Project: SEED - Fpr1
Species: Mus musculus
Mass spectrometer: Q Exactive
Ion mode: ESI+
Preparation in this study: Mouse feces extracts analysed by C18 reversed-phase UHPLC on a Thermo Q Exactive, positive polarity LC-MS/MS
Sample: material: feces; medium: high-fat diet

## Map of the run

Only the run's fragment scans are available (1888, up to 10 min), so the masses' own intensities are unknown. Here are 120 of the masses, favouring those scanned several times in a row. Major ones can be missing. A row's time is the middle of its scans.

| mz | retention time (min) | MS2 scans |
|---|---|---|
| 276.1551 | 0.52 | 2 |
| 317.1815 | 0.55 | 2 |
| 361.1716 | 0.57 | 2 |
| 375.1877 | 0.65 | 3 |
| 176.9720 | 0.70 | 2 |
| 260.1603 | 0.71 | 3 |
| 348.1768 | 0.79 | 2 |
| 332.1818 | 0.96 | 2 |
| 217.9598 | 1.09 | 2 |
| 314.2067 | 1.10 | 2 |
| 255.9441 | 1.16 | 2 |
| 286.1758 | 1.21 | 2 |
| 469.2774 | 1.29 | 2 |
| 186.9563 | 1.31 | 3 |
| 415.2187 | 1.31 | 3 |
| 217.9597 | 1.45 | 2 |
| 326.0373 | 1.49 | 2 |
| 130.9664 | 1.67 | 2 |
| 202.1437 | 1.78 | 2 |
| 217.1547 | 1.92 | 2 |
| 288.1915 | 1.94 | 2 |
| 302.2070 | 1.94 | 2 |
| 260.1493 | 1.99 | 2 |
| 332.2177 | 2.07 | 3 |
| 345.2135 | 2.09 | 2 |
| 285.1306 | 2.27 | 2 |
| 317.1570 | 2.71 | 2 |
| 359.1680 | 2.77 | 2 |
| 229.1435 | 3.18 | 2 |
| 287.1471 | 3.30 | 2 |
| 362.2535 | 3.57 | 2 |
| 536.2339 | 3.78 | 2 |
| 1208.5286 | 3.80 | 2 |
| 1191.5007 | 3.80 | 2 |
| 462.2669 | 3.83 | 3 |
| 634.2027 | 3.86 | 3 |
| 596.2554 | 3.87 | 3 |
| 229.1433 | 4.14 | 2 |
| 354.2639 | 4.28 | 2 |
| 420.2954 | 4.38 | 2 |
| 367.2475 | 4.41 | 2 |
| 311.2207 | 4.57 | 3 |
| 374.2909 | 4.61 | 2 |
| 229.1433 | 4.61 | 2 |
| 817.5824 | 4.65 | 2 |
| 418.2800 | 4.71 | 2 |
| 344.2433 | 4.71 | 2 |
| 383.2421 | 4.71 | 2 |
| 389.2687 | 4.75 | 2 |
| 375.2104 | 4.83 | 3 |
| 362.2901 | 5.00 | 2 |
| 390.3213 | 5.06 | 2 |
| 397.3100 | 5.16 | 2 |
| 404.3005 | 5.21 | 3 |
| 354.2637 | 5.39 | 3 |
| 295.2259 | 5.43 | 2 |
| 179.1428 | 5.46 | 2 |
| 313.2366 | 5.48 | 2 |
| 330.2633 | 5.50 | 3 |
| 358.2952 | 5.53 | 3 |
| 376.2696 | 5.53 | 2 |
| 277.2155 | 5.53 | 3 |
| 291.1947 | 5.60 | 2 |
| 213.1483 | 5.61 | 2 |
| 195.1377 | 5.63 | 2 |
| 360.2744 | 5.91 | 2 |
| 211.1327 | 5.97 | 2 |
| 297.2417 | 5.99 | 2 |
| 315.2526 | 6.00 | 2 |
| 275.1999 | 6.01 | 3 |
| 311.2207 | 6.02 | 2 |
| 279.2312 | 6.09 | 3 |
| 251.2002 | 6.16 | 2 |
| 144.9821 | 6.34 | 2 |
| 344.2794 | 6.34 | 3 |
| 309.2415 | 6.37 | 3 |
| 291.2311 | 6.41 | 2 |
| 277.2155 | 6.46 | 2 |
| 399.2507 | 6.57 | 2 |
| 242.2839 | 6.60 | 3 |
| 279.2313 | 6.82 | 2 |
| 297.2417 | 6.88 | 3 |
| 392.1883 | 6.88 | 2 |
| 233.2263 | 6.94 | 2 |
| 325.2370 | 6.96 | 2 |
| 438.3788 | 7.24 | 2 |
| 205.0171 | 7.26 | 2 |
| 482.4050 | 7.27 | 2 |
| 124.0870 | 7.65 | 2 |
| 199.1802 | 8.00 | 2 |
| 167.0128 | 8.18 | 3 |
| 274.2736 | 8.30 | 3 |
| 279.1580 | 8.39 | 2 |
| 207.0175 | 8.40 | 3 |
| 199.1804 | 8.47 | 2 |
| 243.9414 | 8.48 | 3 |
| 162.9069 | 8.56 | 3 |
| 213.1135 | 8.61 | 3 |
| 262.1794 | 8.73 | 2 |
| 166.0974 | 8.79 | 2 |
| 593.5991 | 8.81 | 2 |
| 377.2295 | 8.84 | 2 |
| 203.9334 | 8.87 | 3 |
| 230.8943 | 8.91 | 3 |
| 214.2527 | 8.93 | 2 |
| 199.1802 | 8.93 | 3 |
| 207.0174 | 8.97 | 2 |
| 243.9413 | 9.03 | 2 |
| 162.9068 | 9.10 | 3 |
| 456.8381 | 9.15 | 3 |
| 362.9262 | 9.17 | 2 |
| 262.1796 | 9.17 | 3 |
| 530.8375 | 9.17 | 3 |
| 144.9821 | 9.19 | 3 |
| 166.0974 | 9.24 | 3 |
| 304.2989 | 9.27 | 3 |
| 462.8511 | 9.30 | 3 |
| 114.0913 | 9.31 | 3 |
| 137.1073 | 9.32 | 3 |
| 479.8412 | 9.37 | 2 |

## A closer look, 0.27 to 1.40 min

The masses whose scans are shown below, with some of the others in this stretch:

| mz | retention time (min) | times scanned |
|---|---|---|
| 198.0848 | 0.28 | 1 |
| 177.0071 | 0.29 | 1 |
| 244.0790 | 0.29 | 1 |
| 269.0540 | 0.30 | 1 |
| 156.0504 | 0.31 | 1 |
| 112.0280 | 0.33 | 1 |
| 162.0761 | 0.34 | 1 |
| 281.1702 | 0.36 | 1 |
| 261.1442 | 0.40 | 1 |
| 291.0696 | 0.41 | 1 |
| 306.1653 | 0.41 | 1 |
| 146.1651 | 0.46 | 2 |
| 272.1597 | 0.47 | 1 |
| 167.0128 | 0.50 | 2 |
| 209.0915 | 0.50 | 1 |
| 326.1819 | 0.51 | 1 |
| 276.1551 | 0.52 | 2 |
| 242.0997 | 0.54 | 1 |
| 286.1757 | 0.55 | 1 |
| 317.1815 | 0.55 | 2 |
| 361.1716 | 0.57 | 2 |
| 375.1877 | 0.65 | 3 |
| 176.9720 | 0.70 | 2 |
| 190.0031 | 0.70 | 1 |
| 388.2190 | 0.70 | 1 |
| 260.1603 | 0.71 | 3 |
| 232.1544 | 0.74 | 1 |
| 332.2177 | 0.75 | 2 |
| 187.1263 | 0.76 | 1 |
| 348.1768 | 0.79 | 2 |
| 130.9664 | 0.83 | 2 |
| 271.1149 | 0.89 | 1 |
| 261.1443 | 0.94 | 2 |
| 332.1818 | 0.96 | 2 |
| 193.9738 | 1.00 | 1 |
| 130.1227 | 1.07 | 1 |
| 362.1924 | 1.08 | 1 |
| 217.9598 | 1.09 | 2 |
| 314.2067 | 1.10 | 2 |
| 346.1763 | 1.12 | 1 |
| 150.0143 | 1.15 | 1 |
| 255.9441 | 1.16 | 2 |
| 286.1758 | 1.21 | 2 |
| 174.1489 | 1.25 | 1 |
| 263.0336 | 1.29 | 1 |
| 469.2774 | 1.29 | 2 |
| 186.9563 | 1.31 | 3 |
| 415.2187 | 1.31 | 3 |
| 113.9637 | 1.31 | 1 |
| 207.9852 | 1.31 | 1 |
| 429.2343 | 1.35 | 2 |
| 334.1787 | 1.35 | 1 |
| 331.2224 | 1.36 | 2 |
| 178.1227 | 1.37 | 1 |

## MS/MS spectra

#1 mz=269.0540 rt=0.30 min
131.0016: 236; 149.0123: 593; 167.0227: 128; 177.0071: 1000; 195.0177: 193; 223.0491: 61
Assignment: Likely metal adduct ion. Estimated probability 0.77.

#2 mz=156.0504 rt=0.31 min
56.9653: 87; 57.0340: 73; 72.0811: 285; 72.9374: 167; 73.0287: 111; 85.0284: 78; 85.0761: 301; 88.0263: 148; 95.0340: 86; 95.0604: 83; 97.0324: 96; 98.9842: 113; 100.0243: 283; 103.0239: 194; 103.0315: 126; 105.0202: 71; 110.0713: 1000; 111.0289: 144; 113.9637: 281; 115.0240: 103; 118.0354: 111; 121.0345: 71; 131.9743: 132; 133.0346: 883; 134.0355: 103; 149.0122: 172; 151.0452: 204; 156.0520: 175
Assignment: Precursor loses CH3NO to 111.0289. Fragments with one fitting formula: 85.0761 C4H9N2+.

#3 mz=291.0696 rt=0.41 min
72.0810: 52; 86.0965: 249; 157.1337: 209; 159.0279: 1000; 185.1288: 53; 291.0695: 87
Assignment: Tentatively Inosine, O=c1nc[nH]c2c1ncn2C1OC(CO)C(O)C1O (C10H12N4O5, [M+Na]+). Estimated probability 0.64. Class: Purine nucleosides.
Chance of each structure for C10H12N4O5 [M+Na]+: 0.64 Inosine, O=c1nc[nH]c2c1ncn2C1OC(CO)C(O)C1O | 0.06 Allopurinol riboside, OCC1OC(n2ncc3c(O)ncnc32)C(O)C1O | 0.30 not listed
Peak assignments: m/z 72.0810 C4H10N+ | m/z 159.0279 C5H4N4NaO+ | m/z 291.0695 C10H12N4NaO5+ (precursor)

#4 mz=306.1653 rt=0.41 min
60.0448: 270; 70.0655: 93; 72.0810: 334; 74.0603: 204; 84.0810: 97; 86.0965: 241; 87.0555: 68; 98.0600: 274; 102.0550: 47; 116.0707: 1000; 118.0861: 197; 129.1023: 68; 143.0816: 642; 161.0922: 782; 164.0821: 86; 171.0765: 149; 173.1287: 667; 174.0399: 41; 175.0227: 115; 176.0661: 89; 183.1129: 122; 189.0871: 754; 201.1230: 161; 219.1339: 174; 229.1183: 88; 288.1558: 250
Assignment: [M+H]+ of C12H23N3O6; a weak lead is Ser-Thr-Val, CC(C)C(NC(=O)C(NC(=O)C(N)CO)C(C)O)C(=O)O or something close to it. Estimated probability 0.52.
Chance of each structure for C12H23N3O6 [M+H]+: 0.36 Ser-Thr-Val, CC(C)C(NC(=O)C(NC(=O)C(N)CO)C(C)O)C(=O)O | 0.64 not listed
Peak assignments: m/z 60.0448 C2H6NO+ | m/z 70.0655 C4H8N+ | m/z 72.0810 C4H10N+ | m/z 74.0603 C3H8NO+ | m/z 84.0810 C5H10N+ | m/z 86.0965 C5H12N+ | m/z 87.0555 C3H7N2O+ | m/z 98.0600 C5H8NO+ | m/z 102.0550 C4H8NO2+ | m/z 116.0707 C5H10NO2+ | m/z 118.0861 C5H12NO2+ | m/z 129.1023 C6H13N2O+ | m/z 143.0816 C6H11N2O2+ | m/z 161.0922 C6H13N2O3+ | m/z 164.0821 C8H10N3O+ | m/z 171.0765 C7H11N2O3+ | m/z 173.1287 C8H17N2O2+ | m/z 174.0399 C6H8NO5+ | m/z 175.0227 C4H5N3O5+• | m/z 176.0661 C5H10N3O4+ | m/z 183.1129 C9H15N2O2+ | m/z 189.0871 C7H13N2O4+ | m/z 201.1230 C9H17N2O3+ | m/z 219.1339 C9H19N2O4+ (C3H5NO2 lost) | m/z 229.1183 C10H17N2O4+ (C2H7NO2 lost) | m/z 288.1558 C12H22N3O5+ (H2O lost)

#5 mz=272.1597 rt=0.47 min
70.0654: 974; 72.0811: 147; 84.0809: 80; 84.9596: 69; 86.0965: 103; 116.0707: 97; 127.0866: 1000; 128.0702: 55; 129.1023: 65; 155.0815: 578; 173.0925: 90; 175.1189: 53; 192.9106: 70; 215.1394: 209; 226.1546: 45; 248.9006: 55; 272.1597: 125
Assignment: [M+H]+ of C12H21N3O4; a weak lead is Gly-Pro-Val, CC(C)C(NC(=O)C1CCCN1C(=O)CN)C(=O)O or something close to it. Estimated probability 0.67. Class: Polypeptides.
Peak assignments: m/z 70.0654 C4H8N+ | m/z 72.0811 C4H10N+ | m/z 84.0809 C5H10N+ | m/z 86.0965 C5H12N+ | m/z 116.0707 C5H10NO2+ | m/z 127.0866 C6H11N2O+ | m/z 128.0702 C6H10NO2+ | m/z 129.1023 C6H13N2O+ | m/z 155.0815 C7H11N2O2+ | m/z 173.0925 C7H13N2O3+ (C5H9NO lost) | m/z 215.1394 C10H19N2O3+ (C2H3NO lost) | m/z 226.1546 C11H20N3O2+ (CH2O2 lost) | m/z 272.1597 C12H22N3O4+ (precursor)

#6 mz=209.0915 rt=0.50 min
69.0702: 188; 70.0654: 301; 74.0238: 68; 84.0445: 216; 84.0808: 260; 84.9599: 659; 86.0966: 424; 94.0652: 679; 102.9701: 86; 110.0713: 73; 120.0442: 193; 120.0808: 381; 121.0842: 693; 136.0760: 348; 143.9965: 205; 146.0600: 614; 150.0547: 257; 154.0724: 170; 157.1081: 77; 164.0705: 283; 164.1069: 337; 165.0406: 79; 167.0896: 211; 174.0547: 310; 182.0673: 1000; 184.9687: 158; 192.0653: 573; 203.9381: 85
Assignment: Likely Kynurenine, Nc1ccccc1C(=O)CC(N)C(=O)O (C10H12N2O3, [M+H]+). Estimated probability 0.89. Class: Organooxygen compounds.
Chance of each structure for C10H12N2O3 [M+H]+: 0.89 Kynurenine, Nc1ccccc1C(=O)CC(N)C(=O)O | 0.11 not listed
Peak assignments: m/z 69.0702 C5H9+ | m/z 70.0654 C4H8N+ | m/z 74.0238 C2H4NO2+ | m/z 84.0445 C4H6NO+ | m/z 84.0808 C5H10N+ | m/z 94.0652 C6H8N+ | m/z 120.0442 C7H6NO+ (C3H7NO2 lost) | m/z 120.0808 C8H10N+ (C2H3NO3 lost) | m/z 136.0760 C8H10NO+ (C2H3NO2 lost) | m/z 146.0600 C9H8NO+ (CH5NO2 lost) | m/z 150.0547 C8H8NO2+ (C2H5NO lost) | m/z 164.0705 C9H10NO2+ (CH3NO lost) | m/z 174.0547 C10H8NO2+ (H2O + NH3 lost) | m/z 192.0653 C10H10NO3+ (NH3 lost)

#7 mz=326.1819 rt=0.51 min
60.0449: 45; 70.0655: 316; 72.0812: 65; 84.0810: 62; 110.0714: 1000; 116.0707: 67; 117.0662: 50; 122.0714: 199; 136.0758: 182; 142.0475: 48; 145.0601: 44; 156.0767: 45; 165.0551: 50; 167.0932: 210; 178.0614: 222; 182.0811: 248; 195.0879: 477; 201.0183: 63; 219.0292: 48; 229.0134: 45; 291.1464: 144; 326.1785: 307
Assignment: C14H24N5O4+; most likely C14H23N5O4 as [M+H]+. No structure assigned. Estimated probability 0.95. Class: Polypeptides.
Chance of each structure for C14H23N5O4 [M+H]+: 0.06 CC(C)CC(NC(=O)CNC(=O)C(N)Cc1cnc[nH]1)C(=O)O | 0.05 CCC(C)C(NC(=O)CNC(=O)C(N)Cc1cnc[nH]1)C(=O)O | 0.89 not listed
Peak assignments: m/z 60.0449 C2H6NO+ | m/z 70.0655 C4H8N+ | m/z 72.0812 C4H10N+ | m/z 84.0810 C5H10N+ | m/z 110.0714 C5H8N3+ | m/z 116.0707 C5H10NO2+ | m/z 117.0662 C4H9N2O2+ | m/z 122.0714 C6H8N3+ | m/z 136.0758 C8H10NO+ | m/z 145.0601 C5H9N2O3+ | m/z 156.0767 C6H10N3O2+ | m/z 165.0551 C9H9O3+ | m/z 167.0932 C7H11N4O+ | m/z 178.0614 C8H8N3O2+ | m/z 182.0811 C9H12NO3+ | m/z 195.0879 C8H11N4O2+ | m/z 291.1464 C14H19N4O3+ (H2O + NH3 lost) | m/z 326.1785 C14H24N5O4+ (precursor)

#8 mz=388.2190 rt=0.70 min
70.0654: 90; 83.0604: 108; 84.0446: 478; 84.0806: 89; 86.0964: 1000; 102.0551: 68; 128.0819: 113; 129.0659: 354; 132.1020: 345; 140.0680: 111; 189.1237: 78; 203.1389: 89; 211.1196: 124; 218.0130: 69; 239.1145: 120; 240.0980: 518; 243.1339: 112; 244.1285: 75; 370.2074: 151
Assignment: [M+H]+ of C16H29N5O6; a weak lead is Gln-Gln-Leu, CC(C)CC(NC(=O)C(CCC(N)=O)NC(=O)C(N)CCC(N)=O)C(=O)O or something close to it. Estimated probability 0.51.
Chance of each structure for C16H29N5O6 [M+H]+: 0.43 Gln-Gln-Leu, CC(C)CC(NC(=O)C(CCC(N)=O)NC(=O)C(N)CCC(N)=O)C(=O)O | 0.10 Gln-Gln-Ile, CCC(C)C(NC(=O)C(CCC(N)=O)NC(=O)C(N)CCC(N)=O)C(=O)O | 0.47 not listed
Peak assignments: m/z 70.0654 C4H8N+ | m/z 83.0604 C4H7N2+ | m/z 84.0446 C4H6NO+ | m/z 84.0806 C5H10N+ | m/z 86.0964 C5H12N+ | m/z 102.0551 C4H8NO2+ | m/z 128.0819 C5H10N3O+ | m/z 129.0659 C5H9N2O2+ | m/z 132.1020 C6H14NO2+ | m/z 189.1237 C8H17N2O3+ | m/z 203.1389 C9H19N2O3+ | m/z 211.1196 C9H15N4O2+ | m/z 239.1145 C10H15N4O3+ | m/z 240.0980 C10H14N3O4+ | m/z 243.1339 C11H19N2O4+ | m/z 244.1285 C10H18N3O4+ | m/z 370.2074 C16H28N5O5+ (H2O lost)

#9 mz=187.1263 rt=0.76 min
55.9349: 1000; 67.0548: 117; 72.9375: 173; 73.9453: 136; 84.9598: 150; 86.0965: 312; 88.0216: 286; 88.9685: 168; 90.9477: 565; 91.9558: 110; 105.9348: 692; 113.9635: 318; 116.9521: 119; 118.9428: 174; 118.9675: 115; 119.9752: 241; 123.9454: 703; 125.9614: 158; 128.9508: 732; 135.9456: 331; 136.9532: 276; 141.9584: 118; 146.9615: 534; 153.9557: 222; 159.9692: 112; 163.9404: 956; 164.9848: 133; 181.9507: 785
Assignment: Best ion formula, uncertain: C9H19N2S+. The call may need more than this one scan. Much of the strong signal is not assigned to this ion.

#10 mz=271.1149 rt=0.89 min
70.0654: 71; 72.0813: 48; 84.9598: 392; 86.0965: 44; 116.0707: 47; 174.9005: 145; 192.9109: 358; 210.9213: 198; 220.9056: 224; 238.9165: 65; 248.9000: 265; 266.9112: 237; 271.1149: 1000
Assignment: Likely inorganic or metal-containing ion. Estimated probability 0.80.

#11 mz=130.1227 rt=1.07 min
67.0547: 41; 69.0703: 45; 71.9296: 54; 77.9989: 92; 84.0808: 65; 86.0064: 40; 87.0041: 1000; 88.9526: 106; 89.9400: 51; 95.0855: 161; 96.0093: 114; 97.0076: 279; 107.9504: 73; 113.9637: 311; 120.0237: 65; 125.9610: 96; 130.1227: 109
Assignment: The ion is C7H16NO+. Much of the strong signal is not assigned to this ion.

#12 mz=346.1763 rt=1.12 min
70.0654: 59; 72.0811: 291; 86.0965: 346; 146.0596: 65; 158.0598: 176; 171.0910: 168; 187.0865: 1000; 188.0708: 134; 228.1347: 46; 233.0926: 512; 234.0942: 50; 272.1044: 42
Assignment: Candidate ion formulas, none certain: C18H24N3O4+, score 0.73. Top candidate: [M+H]+ of C18H23N3O4. Under C18H24N3O4+: peaks explained: 233.0926 C12H13N2O3+, 228.1347 C10H18N3O3+, 188.0708 C11H10NO2+, 187.0865 C11H11N2O+, 171.0910 C11H11N2+, 158.0598 C10H8NO+, 146.0596 C9H8NO+, 86.0965 C5H12N+, 72.0811 C4H10N+, 70.0654 C4H8N+. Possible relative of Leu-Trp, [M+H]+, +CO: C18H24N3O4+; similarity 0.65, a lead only.

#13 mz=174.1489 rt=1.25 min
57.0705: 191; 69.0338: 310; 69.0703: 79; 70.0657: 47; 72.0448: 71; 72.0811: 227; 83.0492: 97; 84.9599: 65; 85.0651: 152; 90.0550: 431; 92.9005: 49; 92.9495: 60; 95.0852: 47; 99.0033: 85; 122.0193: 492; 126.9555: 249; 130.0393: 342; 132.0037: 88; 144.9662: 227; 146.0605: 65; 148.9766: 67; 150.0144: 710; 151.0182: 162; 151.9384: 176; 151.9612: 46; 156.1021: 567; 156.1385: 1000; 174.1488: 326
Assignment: C9H20NO2+; most likely C9H19NO2 as [M+H]+. No structure assigned. Much of the strong signal is not assigned to this ion.

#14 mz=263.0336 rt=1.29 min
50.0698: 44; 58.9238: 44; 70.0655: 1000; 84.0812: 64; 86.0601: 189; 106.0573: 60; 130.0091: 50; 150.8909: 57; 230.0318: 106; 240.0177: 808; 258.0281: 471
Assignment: Fragments with one fitting formula: 86.0601 C4H8NO+, 84.0812 C5H10N+, 70.0655 C4H8N+. Possible markers: 70.0655 (proline immonium).

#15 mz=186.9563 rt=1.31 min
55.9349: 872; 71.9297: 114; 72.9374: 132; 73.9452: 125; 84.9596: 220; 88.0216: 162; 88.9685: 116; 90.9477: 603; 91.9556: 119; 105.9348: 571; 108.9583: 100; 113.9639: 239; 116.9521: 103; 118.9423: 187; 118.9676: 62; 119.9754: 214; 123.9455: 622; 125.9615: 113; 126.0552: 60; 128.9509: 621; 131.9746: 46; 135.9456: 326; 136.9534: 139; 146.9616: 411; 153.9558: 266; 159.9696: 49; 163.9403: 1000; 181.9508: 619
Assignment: Likely inorganic or metal-containing ion. Estimated probability 0.80.

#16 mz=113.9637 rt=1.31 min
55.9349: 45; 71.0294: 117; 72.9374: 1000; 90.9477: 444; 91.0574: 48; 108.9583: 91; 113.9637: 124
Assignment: Likely iron adduct ion: FeC2H4NO+. Estimated probability 0.97.

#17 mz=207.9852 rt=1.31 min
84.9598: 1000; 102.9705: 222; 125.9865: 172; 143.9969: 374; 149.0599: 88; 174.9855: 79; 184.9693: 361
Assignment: Likely inorganic or metal-containing ion. Estimated probability 0.80.

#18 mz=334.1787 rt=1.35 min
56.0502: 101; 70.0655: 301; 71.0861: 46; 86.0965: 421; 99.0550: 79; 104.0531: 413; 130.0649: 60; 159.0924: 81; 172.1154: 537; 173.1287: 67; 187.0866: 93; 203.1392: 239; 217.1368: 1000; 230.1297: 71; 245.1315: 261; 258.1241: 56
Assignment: [M+H]+ of C14H27N3O4S; a weak lead is Met-Leu-Ala, CSCCC(N)C(=O)NC(CC(C)C)C(=O)NC(C)C(=O)O or something close to it. Estimated probability 0.51.
Chance of each structure for C14H27N3O4S [M+H]+: 0.13 Met-Leu-Ala, CSCCC(N)C(=O)NC(CC(C)C)C(=O)NC(C)C(=O)O | 0.09 Met-Ile-Ala, CCC(C)C(NC(=O)C(N)CCSC)C(=O)NC(C)C(=O)O | 0.78 not listed
Peak assignments: m/z 56.0502 C3H6N+ | m/z 70.0655 C4H8N+ | m/z 71.0861 C5H11+ | m/z 86.0965 C5H12N+ | m/z 99.0550 C4H7N2O+ | m/z 104.0531 C4H10NS+ | m/z 130.0649 C9H8N+ | m/z 159.0924 C10H11N2+ | m/z 172.1154 C9H18NS+ | m/z 173.1287 C8H17N2O2+ | m/z 187.0866 C11H11N2O+ | m/z 203.1392 C9H19N2O3+ | m/z 217.1368 C10H21N2OS+ | m/z 230.1297 C13H16N3O+ | m/z 245.1315 C11H21N2O2S+ (C3H7NO2 lost)

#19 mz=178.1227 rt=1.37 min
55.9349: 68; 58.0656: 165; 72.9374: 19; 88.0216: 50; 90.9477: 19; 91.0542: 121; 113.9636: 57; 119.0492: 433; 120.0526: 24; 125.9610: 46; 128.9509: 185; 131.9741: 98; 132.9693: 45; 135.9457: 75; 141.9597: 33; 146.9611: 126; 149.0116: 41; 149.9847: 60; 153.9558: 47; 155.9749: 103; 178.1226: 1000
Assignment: Likely trimethyl(phenacyl)azanium, C[N+](C)(C)CC(=O)c1ccccc1 (C11H16NO, [M]+).

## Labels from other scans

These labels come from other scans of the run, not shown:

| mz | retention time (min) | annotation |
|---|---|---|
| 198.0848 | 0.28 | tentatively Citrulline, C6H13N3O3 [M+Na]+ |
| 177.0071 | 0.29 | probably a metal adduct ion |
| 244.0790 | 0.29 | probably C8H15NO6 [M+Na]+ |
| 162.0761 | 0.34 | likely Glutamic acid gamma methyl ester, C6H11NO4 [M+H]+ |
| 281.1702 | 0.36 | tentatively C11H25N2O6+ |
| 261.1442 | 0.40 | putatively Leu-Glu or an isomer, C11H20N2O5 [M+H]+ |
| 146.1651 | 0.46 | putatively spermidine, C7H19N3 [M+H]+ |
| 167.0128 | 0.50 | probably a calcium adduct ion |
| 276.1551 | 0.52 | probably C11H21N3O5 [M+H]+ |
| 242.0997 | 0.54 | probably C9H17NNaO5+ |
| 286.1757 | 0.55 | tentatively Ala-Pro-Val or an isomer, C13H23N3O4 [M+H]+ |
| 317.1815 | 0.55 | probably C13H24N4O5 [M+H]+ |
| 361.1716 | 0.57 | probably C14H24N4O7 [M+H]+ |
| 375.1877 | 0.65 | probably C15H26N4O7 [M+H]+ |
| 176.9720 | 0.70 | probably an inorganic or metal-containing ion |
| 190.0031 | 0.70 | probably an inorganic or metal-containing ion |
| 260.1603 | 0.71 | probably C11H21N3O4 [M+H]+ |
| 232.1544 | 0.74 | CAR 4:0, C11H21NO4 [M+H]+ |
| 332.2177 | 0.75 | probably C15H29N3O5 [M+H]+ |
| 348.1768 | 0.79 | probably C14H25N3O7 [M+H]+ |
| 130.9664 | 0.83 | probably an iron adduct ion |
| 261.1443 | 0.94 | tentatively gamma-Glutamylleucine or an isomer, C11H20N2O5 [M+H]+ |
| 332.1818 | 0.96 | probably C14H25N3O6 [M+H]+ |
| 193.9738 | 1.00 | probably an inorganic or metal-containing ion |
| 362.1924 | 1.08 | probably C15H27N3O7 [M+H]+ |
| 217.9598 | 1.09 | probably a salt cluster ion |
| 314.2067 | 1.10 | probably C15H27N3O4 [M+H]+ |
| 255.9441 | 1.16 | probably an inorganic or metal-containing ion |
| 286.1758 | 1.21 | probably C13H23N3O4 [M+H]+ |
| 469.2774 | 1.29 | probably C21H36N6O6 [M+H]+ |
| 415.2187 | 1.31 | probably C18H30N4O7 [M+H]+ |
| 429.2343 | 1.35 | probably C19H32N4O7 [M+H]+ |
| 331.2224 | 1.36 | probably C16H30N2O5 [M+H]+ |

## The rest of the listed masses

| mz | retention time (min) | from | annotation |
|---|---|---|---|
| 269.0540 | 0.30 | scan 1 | probably a metal adduct ion |
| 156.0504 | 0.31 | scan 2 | unassigned |
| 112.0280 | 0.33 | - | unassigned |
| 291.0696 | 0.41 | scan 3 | tentatively Inosine, C10H12N4O5 [M+Na]+ |
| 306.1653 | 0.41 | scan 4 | tentatively Ser-Thr-Val or an isomer, C12H23N3O6 [M+H]+ |
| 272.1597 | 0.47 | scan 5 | tentatively Gly-Pro-Val or an isomer, C12H21N3O4 [M+H]+ |
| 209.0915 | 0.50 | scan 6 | likely Kynurenine, C10H12N2O3 [M+H]+ |
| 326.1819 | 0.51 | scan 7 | probably C14H23N5O4 [M+H]+ |
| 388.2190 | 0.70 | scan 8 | tentatively Gln-Gln-Leu or an isomer, C16H29N5O6 [M+H]+ |
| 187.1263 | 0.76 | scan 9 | tentatively C9H19N2S+ (the spectrum may be mixed) |
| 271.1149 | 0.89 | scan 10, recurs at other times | probably an inorganic or metal-containing ion (perhaps background, or a peak's tail) |
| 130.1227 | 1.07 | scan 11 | probably C7H16NO+ (the spectrum may be mixed) |
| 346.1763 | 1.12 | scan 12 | unassigned |
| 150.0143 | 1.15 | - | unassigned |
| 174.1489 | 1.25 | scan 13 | probably C9H19NO2 [M+H]+ (the spectrum may be mixed) |
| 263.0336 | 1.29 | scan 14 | unassigned |
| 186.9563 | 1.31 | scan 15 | probably an inorganic or metal-containing ion |
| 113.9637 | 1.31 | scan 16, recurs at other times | probably an iron adduct ion (perhaps background, or a peak's tail) |
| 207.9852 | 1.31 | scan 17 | probably an inorganic or metal-containing ion |
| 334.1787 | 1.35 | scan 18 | tentatively Met-Leu-Ala or an isomer, C14H27N3O4S [M+H]+ |
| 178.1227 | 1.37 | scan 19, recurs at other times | likely trimethyl(phenacyl)azanium, C11H16NO [M]+ (perhaps background, or a peak's tail) |